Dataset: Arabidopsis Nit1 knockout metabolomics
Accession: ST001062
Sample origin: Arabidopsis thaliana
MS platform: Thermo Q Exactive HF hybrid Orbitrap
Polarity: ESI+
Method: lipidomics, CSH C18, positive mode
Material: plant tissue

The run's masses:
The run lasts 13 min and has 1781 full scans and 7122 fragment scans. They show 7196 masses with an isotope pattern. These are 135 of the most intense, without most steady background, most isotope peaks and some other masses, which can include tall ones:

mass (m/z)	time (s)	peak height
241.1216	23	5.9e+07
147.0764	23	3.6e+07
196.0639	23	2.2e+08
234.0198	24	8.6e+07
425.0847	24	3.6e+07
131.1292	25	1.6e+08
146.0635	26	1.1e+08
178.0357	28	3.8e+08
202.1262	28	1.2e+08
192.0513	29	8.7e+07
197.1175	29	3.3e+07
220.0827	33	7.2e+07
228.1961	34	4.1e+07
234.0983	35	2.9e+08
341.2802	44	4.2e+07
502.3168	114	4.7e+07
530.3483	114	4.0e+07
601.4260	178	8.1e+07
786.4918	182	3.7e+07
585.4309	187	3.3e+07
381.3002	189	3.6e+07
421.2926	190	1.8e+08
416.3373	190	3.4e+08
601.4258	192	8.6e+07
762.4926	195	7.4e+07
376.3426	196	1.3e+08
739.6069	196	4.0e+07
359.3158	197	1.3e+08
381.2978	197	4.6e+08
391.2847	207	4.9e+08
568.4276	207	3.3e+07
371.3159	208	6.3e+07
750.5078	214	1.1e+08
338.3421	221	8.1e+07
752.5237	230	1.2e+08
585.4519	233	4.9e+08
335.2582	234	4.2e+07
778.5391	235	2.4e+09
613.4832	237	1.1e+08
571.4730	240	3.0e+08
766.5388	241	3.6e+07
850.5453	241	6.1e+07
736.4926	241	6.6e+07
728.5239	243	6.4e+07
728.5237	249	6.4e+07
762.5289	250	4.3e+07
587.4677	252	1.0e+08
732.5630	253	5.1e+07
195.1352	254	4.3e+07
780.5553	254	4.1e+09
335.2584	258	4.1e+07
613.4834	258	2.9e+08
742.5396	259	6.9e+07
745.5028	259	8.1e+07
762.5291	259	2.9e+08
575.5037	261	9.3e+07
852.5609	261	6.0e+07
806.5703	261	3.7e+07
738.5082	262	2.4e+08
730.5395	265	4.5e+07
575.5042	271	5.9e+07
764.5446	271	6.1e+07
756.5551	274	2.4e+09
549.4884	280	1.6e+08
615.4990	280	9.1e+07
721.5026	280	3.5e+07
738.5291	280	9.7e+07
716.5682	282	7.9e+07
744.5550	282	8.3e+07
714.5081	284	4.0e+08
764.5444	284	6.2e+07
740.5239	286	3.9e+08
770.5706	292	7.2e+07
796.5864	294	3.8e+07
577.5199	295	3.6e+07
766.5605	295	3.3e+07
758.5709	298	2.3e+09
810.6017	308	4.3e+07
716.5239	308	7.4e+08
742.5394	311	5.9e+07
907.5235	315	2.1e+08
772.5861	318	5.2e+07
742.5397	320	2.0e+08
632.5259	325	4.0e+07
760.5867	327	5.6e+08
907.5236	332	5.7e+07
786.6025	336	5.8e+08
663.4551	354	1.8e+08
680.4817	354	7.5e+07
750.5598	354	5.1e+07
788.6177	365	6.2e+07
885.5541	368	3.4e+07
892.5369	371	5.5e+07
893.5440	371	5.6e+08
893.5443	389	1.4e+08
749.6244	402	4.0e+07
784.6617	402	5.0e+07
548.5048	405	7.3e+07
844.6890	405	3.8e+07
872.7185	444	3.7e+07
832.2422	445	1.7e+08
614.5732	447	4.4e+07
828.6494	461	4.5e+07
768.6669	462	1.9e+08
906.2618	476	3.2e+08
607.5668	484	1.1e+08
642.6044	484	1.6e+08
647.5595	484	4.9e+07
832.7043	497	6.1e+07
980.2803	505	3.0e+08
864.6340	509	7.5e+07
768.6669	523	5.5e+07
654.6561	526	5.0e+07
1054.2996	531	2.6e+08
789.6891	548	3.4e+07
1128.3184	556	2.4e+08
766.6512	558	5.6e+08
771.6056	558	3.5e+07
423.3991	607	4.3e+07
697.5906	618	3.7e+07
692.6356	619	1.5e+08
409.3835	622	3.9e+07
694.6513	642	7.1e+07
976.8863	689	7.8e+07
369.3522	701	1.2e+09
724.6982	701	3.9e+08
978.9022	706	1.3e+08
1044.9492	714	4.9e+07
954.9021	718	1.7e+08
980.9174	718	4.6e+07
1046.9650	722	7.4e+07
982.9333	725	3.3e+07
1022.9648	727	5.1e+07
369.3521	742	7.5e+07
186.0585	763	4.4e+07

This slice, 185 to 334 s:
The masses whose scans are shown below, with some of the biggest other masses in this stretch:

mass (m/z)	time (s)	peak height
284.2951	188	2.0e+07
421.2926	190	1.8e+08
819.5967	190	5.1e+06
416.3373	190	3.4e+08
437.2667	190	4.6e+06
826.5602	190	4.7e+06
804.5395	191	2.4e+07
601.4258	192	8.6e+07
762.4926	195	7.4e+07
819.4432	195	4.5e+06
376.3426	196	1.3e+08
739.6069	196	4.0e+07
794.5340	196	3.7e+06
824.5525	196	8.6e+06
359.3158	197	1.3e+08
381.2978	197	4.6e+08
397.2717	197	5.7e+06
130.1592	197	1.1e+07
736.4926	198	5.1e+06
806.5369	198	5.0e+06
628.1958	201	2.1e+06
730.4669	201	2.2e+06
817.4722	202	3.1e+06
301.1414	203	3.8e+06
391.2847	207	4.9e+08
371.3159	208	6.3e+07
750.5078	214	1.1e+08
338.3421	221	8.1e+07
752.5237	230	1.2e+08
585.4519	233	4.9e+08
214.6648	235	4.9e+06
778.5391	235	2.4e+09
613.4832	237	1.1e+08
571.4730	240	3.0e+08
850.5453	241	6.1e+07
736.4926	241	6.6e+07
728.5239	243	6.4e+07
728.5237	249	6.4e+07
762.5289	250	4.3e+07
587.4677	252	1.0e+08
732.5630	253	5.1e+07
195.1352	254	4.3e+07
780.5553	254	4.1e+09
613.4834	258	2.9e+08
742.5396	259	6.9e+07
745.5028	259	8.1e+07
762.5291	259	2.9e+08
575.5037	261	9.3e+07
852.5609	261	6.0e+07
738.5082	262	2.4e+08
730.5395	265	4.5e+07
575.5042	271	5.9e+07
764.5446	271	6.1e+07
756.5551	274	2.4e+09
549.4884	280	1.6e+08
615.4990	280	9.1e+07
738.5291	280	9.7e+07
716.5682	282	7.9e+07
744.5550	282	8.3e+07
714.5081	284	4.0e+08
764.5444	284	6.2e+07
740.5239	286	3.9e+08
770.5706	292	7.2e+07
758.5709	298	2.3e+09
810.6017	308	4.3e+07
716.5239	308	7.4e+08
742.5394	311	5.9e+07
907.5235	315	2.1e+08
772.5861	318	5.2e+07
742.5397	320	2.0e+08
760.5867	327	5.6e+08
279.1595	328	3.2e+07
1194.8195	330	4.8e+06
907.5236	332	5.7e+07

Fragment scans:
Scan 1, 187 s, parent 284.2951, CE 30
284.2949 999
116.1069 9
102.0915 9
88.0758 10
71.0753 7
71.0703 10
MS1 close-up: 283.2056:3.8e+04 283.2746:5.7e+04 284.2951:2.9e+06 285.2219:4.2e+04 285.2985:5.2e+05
Likely formula C18H37NO ([M+H]+, ion C18H38NO+). (p = 0.99).
Ranked candidates for C18H37NO [M+H]+: N,N-dimethylhexadecanamide, CCCCCCCCCCCCCCCC(=O)N(C)C (0.10); other (0.90)
Fragment ions: m/z 88.0758 C4H10NO+; m/z 102.0915 C5H12NO+; m/z 116.1069 C6H14NO+; m/z 284.2949 C18H38NO+ precursor

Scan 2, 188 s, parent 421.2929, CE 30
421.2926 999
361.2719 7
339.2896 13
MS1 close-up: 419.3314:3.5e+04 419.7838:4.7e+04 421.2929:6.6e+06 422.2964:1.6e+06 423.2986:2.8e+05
Ion formula probably C23H42NaO5+.
Fragment ions: m/z 339.2896 C21H39O3+ (C2H3NaO2 lost); m/z 361.2719 C21H38NaO3+ (C2H4O2 lost); m/z 421.2926 C23H42NaO5+ precursor

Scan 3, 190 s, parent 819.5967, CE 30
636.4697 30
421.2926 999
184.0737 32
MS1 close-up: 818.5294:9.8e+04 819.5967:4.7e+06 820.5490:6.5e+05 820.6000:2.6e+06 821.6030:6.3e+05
Appears at about the same time as scan 2, and the two masses fit one molecule, C23H42O5, as [M+Na]+ there and [2M+Na]+ here. So this ion is probably C46H84NaO10+.
Fragment ions: m/z 421.2926 C23H42NaO5+

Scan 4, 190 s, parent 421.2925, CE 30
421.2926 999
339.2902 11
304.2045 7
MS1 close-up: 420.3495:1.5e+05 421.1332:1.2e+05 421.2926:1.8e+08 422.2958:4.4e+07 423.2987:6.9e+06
Ion formula probably C23H42NaO5+.
Fragment ions: m/z 339.2902 C21H39O3+ (C2H3NaO2 lost); m/z 421.2926 C23H42NaO5+ precursor

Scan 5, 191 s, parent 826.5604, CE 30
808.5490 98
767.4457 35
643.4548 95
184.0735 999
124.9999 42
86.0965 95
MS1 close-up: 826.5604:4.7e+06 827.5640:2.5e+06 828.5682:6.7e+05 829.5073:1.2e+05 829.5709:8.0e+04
Ion formula probably C45H81NO10P+. (p = 0.73). Likely class: Glycerophospholipids.
Ranked candidates for C45H80NO10P [M+H]+: CCCCCCCCCCCCCCCCC(=O)OCC(COP(=O)([O-])OCC[N+](C)(C)C)OC(=O)CCCC=CCC1C=CC(=O)C1C=CC(O)CCCCC (0.13); CCCCCCCCCCCCCCCCC(=O)OC(COC(=O)CCCC=CCC1C=CC(=O)C1C=CC(O)CCCCC)COP(=O)([O-])OCC[N+](C)(C)C (0.07); other (0.80)
Fragment ions: m/z 86.0965 C5H12N+; m/z 124.9999 C2H6O4P+; m/z 184.0735 C5H15NO4P+; m/z 643.4548 C32H68O10P+; m/z 808.5490 C45H79NO9P+ (H2O lost)

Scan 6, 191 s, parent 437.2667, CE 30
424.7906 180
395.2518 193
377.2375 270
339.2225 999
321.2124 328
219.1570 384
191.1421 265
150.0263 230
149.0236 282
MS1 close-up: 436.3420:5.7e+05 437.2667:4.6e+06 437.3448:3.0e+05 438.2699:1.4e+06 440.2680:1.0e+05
Comes out with scan 2, and together they fit one molecule, C23H42O5, as [M+Na]+ there and [M+K]+ here. The ion is then C23H42KO5+.

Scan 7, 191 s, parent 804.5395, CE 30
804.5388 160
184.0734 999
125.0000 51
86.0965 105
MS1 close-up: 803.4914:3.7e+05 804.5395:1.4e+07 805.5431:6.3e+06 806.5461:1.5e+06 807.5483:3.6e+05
Tentatively CCCCCCCCCCCCCC(=O)OCC(COP(=O)([O-])OCC[N+](C)(C)C)OC(=O)CCCC=CCC1C(O)CC(O)C1C=CC(O)CCCCC or a related isomer (C42H78NO11P, [M+H]+). (p = 0.51). Likely class: Glycerophospholipids. This ion alone may not settle the call.
Fragment ions: m/z 86.0965 C5H12N+; m/z 125.0000 C2H6O4P+; m/z 184.0734 C5H15NO4P+; m/z 804.5388 C42H79NO11P+ precursor

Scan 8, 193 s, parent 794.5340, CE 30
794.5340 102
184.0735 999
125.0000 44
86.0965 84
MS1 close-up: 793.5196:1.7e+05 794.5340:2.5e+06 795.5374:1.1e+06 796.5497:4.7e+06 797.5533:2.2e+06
Probably PC 36:6;O, C44H76NO9P, as [M+H]+. (p = 0.87).
Fragment ions: m/z 86.0965 C5H12N+; m/z 125.0000 C2H6O4P+; m/z 184.0735 C5H15NO4P+; m/z 794.5340 C44H77NO9P+ precursor

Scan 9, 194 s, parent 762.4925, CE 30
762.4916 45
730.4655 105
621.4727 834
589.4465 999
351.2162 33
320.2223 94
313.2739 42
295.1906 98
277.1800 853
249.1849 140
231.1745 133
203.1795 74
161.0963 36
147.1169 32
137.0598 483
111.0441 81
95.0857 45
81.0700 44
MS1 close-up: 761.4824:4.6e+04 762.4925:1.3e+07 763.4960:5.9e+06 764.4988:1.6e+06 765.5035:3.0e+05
Tentatively CCCCCCCCCCCCCC(=O)OCC(COP(=O)(O)OCCN)OC(=O)CCCC=CCC1C(O)CC(O)C1C=CC(O)CCCCC or a related isomer (C39H72NO11P, [M+H]+). (p = 0.51). Likely class: Glycerophospholipids. This ion alone may not settle the call.
Fragment ions: m/z 81.0700 C6H9+; m/z 95.0857 C7H11+; m/z 111.0441 C6H7O2+; m/z 137.0598 C8H9O2+; m/z 203.1795 C15H23+; m/z 231.1745 C16H23O+; m/z 249.1849 C16H25O2+; m/z 277.1800 C17H25O3+; m/z 295.1906 C17H27O4+; m/z 313.2739 C19H37O3+; m/z 320.2223 C19H30NO3+; m/z 589.4465 C36H61O6+; m/z 621.4727 C37H65O7+; m/z 730.4655 C38H69NO10P+ (CH4O lost); m/z 762.4916 C39H73NO11P+ precursor

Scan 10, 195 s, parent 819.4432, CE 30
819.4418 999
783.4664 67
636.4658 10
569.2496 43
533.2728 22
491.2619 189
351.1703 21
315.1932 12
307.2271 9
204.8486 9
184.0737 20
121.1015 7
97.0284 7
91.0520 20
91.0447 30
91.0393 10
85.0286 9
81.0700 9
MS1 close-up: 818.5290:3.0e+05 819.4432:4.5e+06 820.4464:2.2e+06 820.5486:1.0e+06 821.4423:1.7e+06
Losses from the precursor: HCl to 783.4664. Low-mass fragments fit 91.0393 C3H7O3+.

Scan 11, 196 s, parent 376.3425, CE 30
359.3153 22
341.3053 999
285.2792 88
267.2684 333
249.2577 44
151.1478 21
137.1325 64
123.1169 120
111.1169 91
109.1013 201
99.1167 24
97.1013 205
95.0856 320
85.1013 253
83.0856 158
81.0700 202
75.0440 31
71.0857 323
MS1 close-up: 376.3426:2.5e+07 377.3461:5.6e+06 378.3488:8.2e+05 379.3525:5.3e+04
[M+NH4]+ of MG 18:0, C21H42O4; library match, given at the level the spectrum supports.
Fragment ions: m/z 71.0857 C5H11+; m/z 75.0440 C3H7O2+; m/z 81.0700 C6H9+; m/z 83.0856 C6H11+; m/z 85.1013 C6H13+; m/z 95.0856 C7H11+; m/z 97.1013 C7H13+; m/z 99.1167 C7H15+; m/z 109.1013 C8H13+; m/z 111.1169 C8H15+; m/z 123.1169 C9H15+; m/z 137.1325 C10H17+; m/z 151.1478 C11H19+; m/z 249.2577 C18H33+; m/z 267.2684 C18H35O+; m/z 285.2792 C18H37O2+ (C3H9NO2 lost); m/z 341.3053 C21H41O3+ (H2O + NH3 lost)

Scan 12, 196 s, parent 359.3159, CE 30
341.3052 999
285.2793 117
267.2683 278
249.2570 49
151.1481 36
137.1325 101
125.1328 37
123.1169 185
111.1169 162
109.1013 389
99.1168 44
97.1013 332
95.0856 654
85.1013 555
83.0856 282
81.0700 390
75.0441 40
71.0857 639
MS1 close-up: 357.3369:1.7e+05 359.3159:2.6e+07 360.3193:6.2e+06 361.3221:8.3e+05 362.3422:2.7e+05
Appears at about the same time as scan 11, and together they fit one molecule, C21H42O4, as [M+NH4]+ there and [M+H]+ here. Tentative: MG 18:0 (C21H42O4, [M+H]+). Compound class: monoacylglycerol.
Fragment ions: m/z 71.0857 C5H11+; m/z 75.0441 C3H7O2+; m/z 81.0700 C6H9+; m/z 83.0856 C6H11+; m/z 85.1013 C6H13+; m/z 95.0856 C7H11+; m/z 97.1013 C7H13+; m/z 99.1168 C7H15+; m/z 109.1013 C8H13+; m/z 111.1169 C8H15+; m/z 123.1169 C9H15+; m/z 125.1328 C9H17+; m/z 137.1325 C10H17+; m/z 151.1481 C11H19+; m/z 267.2683 C18H35O+ (C3H8O3 lost); m/z 285.2793 C18H37O2+ (C3H6O2 lost); m/z 341.3052 C21H41O3+ (H2O lost)

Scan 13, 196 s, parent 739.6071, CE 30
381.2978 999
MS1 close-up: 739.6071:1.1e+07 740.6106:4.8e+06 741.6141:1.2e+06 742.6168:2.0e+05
Appears at about the same time as scan 11, and the two masses fit one molecule, C21H42O4, as [M+NH4]+ there and [2M+Na]+ here. Probably MG 18:0, C21H42O4, as [2M+Na]+. This ion alone may not settle the call. (p = 0.70).
Fragment ions: m/z 381.2978 C21H42NaO4+

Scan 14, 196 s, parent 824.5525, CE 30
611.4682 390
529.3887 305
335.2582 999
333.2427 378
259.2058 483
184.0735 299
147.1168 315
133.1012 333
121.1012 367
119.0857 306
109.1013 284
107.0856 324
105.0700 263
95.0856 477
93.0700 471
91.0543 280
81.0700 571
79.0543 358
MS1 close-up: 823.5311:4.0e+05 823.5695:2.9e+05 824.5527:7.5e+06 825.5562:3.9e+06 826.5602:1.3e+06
Low-mass fragments fit 147.1168 C11H15+, 133.1012 C10H13+, 119.0857 C9H11+, 109.1013 C8H13+, 107.0856 C8H11+, 105.0700 C8H9+, 95.0856 C7H11+, 93.0700 C7H9+, 91.0543 C7H7+, 81.0700 C6H9+, 79.0543 C6H7+.

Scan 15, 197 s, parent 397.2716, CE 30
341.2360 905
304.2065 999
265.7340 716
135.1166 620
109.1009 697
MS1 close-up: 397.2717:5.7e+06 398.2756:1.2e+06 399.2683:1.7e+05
Elutes with scan 11, and the two masses fit one molecule, C21H42O4, as [M+NH4]+ there and [M+K]+ here. That would make the ion C21H42KO4+.

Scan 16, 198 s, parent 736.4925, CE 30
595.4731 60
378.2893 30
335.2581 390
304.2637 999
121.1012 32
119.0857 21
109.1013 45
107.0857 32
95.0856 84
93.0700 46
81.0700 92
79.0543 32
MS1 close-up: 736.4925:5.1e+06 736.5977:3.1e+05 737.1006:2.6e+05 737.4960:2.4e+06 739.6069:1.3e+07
[M+H]+ of C41H70NO8P; probably LNAPE 36:6|LNAPE 18:3/N-18:3, CCC=CCC=CCC=CCCCCCCCC(=O)NCCOP(=O)(O)OCC(O)COC(=O)CCCCCCCC=CCC=CCC=CCC or a near isomer. (p = 0.79). Likely class: Glycerophospholipids.
Fragment ions: m/z 81.0700 C6H9+; m/z 93.0700 C7H9+; m/z 95.0856 C7H11+; m/z 109.1013 C8H13+; m/z 304.2637 C20H34NO+; m/z 335.2581 C21H35O3+; m/z 595.4731 C39H63O4+

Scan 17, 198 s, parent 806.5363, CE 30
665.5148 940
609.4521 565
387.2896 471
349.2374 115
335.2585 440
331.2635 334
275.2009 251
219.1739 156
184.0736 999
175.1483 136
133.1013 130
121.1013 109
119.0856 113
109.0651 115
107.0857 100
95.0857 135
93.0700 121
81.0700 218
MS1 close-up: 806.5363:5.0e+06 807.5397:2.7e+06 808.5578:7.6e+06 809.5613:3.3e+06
Ion formula probably C45H77NO9P+. A better scan would help confirm this. (p = 0.82).
Fragment ions: m/z 81.0700 C6H9+; m/z 93.0700 C7H9+; m/z 95.0857 C7H11+; m/z 107.0857 C8H11+; m/z 109.0651 C7H9O+; m/z 119.0856 C9H11+; m/z 133.1013 C10H13+; m/z 175.1483 C13H19+; m/z 184.0736 C5H15NO4P+; m/z 219.1739 C15H23O+; m/z 275.2009 C18H27O2+; m/z 331.2635 C22H35O2+; m/z 335.2585 C21H35O3+; m/z 349.2374 C21H33O4+; m/z 387.2896 C25H39O3+; m/z 609.4521 C39H61O5+; m/z 665.5148 C43H69O5+

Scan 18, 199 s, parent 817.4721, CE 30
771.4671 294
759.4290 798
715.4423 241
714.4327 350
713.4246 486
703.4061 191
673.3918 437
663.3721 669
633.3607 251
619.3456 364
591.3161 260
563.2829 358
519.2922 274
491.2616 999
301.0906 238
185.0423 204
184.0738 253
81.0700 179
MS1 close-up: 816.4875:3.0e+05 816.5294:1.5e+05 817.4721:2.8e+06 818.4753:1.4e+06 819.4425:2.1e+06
Losses from the precursor: CH2O2 to 771.4671. Low-mass fragments fit 81.0700 C6H9+.

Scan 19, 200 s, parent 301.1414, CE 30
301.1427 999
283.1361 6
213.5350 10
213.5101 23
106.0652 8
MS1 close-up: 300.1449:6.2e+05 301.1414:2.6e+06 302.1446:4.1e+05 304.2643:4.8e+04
Composition C16H22NaO4+; not identified further. This ion alone may not settle the call.

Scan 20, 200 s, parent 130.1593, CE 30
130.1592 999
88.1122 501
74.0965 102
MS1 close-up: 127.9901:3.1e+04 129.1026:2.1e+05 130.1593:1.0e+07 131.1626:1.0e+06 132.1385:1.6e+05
Composition C8H20N+; not identified further. (p = 1.00). Likely class: Organonitrogen compounds.
Fragment ions: m/z 74.0965 C4H12N+ (C4H8 lost); m/z 88.1122 C5H14N+ (C3H6 lost); m/z 130.1592 C8H20N+ precursor

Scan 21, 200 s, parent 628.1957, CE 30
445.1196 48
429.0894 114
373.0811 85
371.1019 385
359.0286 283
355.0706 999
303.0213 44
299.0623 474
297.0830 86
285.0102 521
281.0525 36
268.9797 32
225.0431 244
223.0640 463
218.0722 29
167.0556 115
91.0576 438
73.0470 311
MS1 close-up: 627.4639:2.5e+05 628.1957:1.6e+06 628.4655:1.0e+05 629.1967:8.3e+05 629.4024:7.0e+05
Reads as siloxane background ion. (p = 0.95)

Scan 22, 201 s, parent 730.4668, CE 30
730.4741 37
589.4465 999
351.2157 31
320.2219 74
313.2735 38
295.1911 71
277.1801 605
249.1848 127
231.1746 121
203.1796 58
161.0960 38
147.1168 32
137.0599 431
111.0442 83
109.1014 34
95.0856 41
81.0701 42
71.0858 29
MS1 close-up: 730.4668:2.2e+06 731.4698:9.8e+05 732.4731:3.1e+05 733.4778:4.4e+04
Ion formula probably C38H69NO10P+. (p = 0.84). Likely class: Glycerophospholipids.
Fragment ions: m/z 81.0701 C6H9+; m/z 95.0856 C7H11+; m/z 111.0442 C6H7O2+; m/z 137.0599 C8H9O2+; m/z 203.1796 C15H23+; m/z 231.1746 C16H23O+; m/z 249.1848 C16H25O2+; m/z 277.1801 C17H25O3+; m/z 295.1911 C17H27O4+; m/z 320.2219 C19H30NO3+; m/z 589.4465 C36H61O6+; m/z 730.4741 C38H69NO10P+ precursor

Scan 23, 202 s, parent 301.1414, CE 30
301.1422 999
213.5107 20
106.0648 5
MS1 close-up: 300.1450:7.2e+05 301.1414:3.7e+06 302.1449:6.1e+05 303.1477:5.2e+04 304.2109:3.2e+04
Composition C16H22NaO4+; not identified further. This ion alone may not settle the call.

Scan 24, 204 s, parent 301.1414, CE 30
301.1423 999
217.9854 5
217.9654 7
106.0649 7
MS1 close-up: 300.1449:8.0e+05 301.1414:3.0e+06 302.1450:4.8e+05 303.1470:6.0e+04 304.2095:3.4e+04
Composition C16H22NaO4+; not identified further. This ion alone may not settle the call.

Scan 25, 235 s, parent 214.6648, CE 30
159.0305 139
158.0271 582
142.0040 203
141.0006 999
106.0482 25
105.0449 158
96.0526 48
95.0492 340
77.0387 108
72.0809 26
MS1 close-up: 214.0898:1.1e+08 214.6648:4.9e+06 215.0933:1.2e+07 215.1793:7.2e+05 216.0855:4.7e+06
Not annotated. The spectrum may be mixed.

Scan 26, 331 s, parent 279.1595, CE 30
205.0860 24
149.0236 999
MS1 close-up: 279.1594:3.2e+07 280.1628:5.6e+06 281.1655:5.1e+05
Tentatively Dibutyl phthalate, CCCCOC(=O)c1ccccc1C(=O)OCCCC or a related isomer (C16H22O4, [M+H]+). (p = 0.61). Likely class: Benzene and substituted derivatives.
Ranked candidates for C16H22O4 [M+H]+: Dibutyl phthalate, CCCCOC(=O)c1ccccc1C(=O)OCCCC (0.47); Diisobutyl phthalate, CC(C)COC(=O)c1ccccc1C(=O)OCC(C)C (0.06); Octyl hydrogen phthalate, CCCCCCCCOC(=O)c1ccccc1C(=O)O (0.05); other (0.42)
Fragment ions: m/z 149.0236 C8H5O3+

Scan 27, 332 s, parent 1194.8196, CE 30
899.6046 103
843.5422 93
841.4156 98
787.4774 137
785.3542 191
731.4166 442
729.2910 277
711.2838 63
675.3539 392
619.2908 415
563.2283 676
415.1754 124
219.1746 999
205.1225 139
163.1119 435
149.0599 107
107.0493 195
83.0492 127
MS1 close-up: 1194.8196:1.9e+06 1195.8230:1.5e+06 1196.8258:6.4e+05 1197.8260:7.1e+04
Likely Antioxidant 1010, CC(C)(C)c1cc(CCC(=O)OCC(COC(=O)CCc2cc(C(C)(C)C)c(O)c(C(C)(C)C)c2)(COC(=O)CCc2cc(C(C)(C)C)c(O)c(C(C)(C)C)c2)COC(=O)CCc2cc(C(C)(C)C)c(O)c(C(C)(C)C)c2)cc(C(C)(C)C)c1O (C73H108O12, [M+NH4]+). (p = 0.85).
Ranked candidates for C73H108O12 [M+NH4]+: Antioxidant 1010, CC(C)(C)c1cc(CCC(=O)OCC(COC(=O)CCc2cc(C(C)(C)C)c(O)c(C(C)(C)C)c2)(COC(=O)CCc2cc(C(C)(C)C)c(O)c(C(C)(C)C)c2)COC(=O)CCc2cc(C(C)(C)C)c(O)c(C(C)(C)C)c2)cc(C(C)(C)C)c1O (0.85); other (0.15)
Fragment ions: m/z 83.0492 C5H7O+; m/z 107.0493 C7H7O+ hydroxybenzyl; m/z 149.0599 C9H9O2+; m/z 163.1119 C11H15O+; m/z 205.1225 C13H17O2+; m/z 219.1746 C15H23O+ (*Cc1cc(C(C)(C)C)c(O)c(C(C)(C)C)c1); m/z 415.1754 C23H27O7+; m/z 675.3539 C40H51O9+; m/z 729.2910 C41H45O12+; m/z 731.4166 C44H59O9+; m/z 785.3542 C45H53O12+; m/z 787.4774 C48H67O9+; m/z 841.4156 C49H61O12+; m/z 843.5422 C52H75O9+; m/z 899.6046 C56H83O9+

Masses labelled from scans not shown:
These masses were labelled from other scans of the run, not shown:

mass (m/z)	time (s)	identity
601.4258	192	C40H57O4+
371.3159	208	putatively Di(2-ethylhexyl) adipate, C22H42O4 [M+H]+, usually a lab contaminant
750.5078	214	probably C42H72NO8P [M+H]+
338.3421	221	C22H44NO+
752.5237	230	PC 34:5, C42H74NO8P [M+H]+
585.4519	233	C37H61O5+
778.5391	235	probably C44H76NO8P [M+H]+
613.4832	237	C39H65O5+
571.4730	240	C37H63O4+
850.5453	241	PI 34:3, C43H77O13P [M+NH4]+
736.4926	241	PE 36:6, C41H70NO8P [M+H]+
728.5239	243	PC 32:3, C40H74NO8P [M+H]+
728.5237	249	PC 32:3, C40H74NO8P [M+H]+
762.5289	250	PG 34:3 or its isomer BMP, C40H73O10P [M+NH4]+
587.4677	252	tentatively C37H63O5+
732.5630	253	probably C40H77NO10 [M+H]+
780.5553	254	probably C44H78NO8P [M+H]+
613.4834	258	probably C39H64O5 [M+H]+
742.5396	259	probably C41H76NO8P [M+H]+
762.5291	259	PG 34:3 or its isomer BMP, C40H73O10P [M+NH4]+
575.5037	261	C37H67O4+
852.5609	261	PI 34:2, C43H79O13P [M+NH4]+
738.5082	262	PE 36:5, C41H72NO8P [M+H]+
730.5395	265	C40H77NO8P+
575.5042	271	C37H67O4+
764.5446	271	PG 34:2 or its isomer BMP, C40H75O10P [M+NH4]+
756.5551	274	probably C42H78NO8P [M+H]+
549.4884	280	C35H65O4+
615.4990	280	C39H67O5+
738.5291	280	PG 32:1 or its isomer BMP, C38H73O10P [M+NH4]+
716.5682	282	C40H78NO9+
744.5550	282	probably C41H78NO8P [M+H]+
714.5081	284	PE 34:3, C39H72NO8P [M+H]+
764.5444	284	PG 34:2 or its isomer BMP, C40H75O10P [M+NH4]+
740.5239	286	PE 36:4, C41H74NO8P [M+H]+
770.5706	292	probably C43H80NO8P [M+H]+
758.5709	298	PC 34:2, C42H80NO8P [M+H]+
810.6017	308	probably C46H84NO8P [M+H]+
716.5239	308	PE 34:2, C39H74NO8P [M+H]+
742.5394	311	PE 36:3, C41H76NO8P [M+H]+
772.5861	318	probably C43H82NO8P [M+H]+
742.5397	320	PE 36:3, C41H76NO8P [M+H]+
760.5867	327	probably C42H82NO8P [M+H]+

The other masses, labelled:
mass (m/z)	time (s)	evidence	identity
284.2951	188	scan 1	probably C18H37NO [M+H]+
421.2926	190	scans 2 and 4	tentatively C23H42NaO5+, which with 416.3373, 437.2667 and 819.5967 fits [M+Na]+ of C23H42O5
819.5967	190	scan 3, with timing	probably [2M+Na]+ of the molecule that gives 421.2926 (tentatively C23H42O5)
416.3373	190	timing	probably [M+NH4]+ of the molecule that gives 421.2926 (tentatively C23H42O5)
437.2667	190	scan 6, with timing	probably [M+K]+ of the molecule that gives 421.2926 (tentatively C23H42O5)
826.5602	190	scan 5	tentatively C45H81NO10P+
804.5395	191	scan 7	tentatively CCCCCCCCCCCCCC(=O)OCC(COP(=O)([O-])OCC[N+](C)(C)C)OC(=O)CCCC=CCC1C(O)CC(O)C1C=CC(O)CCCCC or an isomer, C42H78NO11P [M+H]+
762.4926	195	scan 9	tentatively CCCCCCCCCCCCCC(=O)OCC(COP(=O)(O)OCCN)OC(=O)CCCC=CCC1C(O)CC(O)C1C=CC(O)CCCCC or an isomer, C39H72NO11P [M+H]+
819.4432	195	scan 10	unlabelled
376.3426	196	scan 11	putatively MG 18:0, C21H42O4 [M+NH4]+
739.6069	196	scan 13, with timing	probably [2M+Na]+ of the molecule that gives 376.3426 (putatively MG 18:0)
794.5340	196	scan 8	likely PC 36:6;O, C44H76NO9P [M+H]+
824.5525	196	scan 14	unlabelled
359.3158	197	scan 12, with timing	probably [M+H]+ of the molecule that gives 376.3426 (putatively MG 18:0)
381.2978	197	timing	probably [M+Na]+ of the molecule that gives 376.3426 (putatively MG 18:0)
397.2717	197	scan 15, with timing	probably [M+K]+ of the molecule that gives 376.3426 (putatively MG 18:0)
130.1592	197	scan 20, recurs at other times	C8H20N+ (perhaps background, or a peak's tail)
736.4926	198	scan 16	likely LNAPE 36:6|LNAPE 18:3/N-18:3 or an isomer, C41H70NO8P [M+H]+
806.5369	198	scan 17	tentatively C45H77NO9P+
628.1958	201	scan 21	probably a siloxane background ion
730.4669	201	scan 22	tentatively C38H69NO10P+
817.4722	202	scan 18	unlabelled
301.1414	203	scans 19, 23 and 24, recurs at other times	probably C16H22NaO4+ (perhaps background, or a peak's tail)
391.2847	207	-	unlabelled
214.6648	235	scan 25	unlabelled
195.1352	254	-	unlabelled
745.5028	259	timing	probably [M+H]+ of the molecule that gives 762.5291 (PG 34:3 or its isomer BMP)
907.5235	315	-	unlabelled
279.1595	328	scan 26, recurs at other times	tentatively Dibutyl phthalate or an isomer, C16H22O4 [M+H]+, usually a lab contaminant (perhaps background, or a peak's tail)
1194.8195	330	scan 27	likely Antioxidant 1010, C73H108O12 [M+NH4]+, usually a lab contaminant
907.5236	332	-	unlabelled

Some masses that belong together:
- At 190 s, 4 masses probably come from one molecule, C23H42O5: 421.2926 [M+Na]+, 416.3373 [M+NH4]+, 437.2667 [M+K]+ and 819.5967 [2M+Na]+.
- At 196 s, 5 masses probably come from one molecule, putatively MG 18:0 (C21H42O4): 376.3426 [M+NH4]+, 359.3158 [M+H]+, 381.2978 [M+Na]+, 397.2717 [M+K]+ and 739.6069 [2M+Na]+.
- At 259 s, 2 masses probably come from one molecule, PG 34:3 or its isomer BMP (C40H73O10P): 762.5291 [M+NH4]+ and 745.5028 [M+H]+.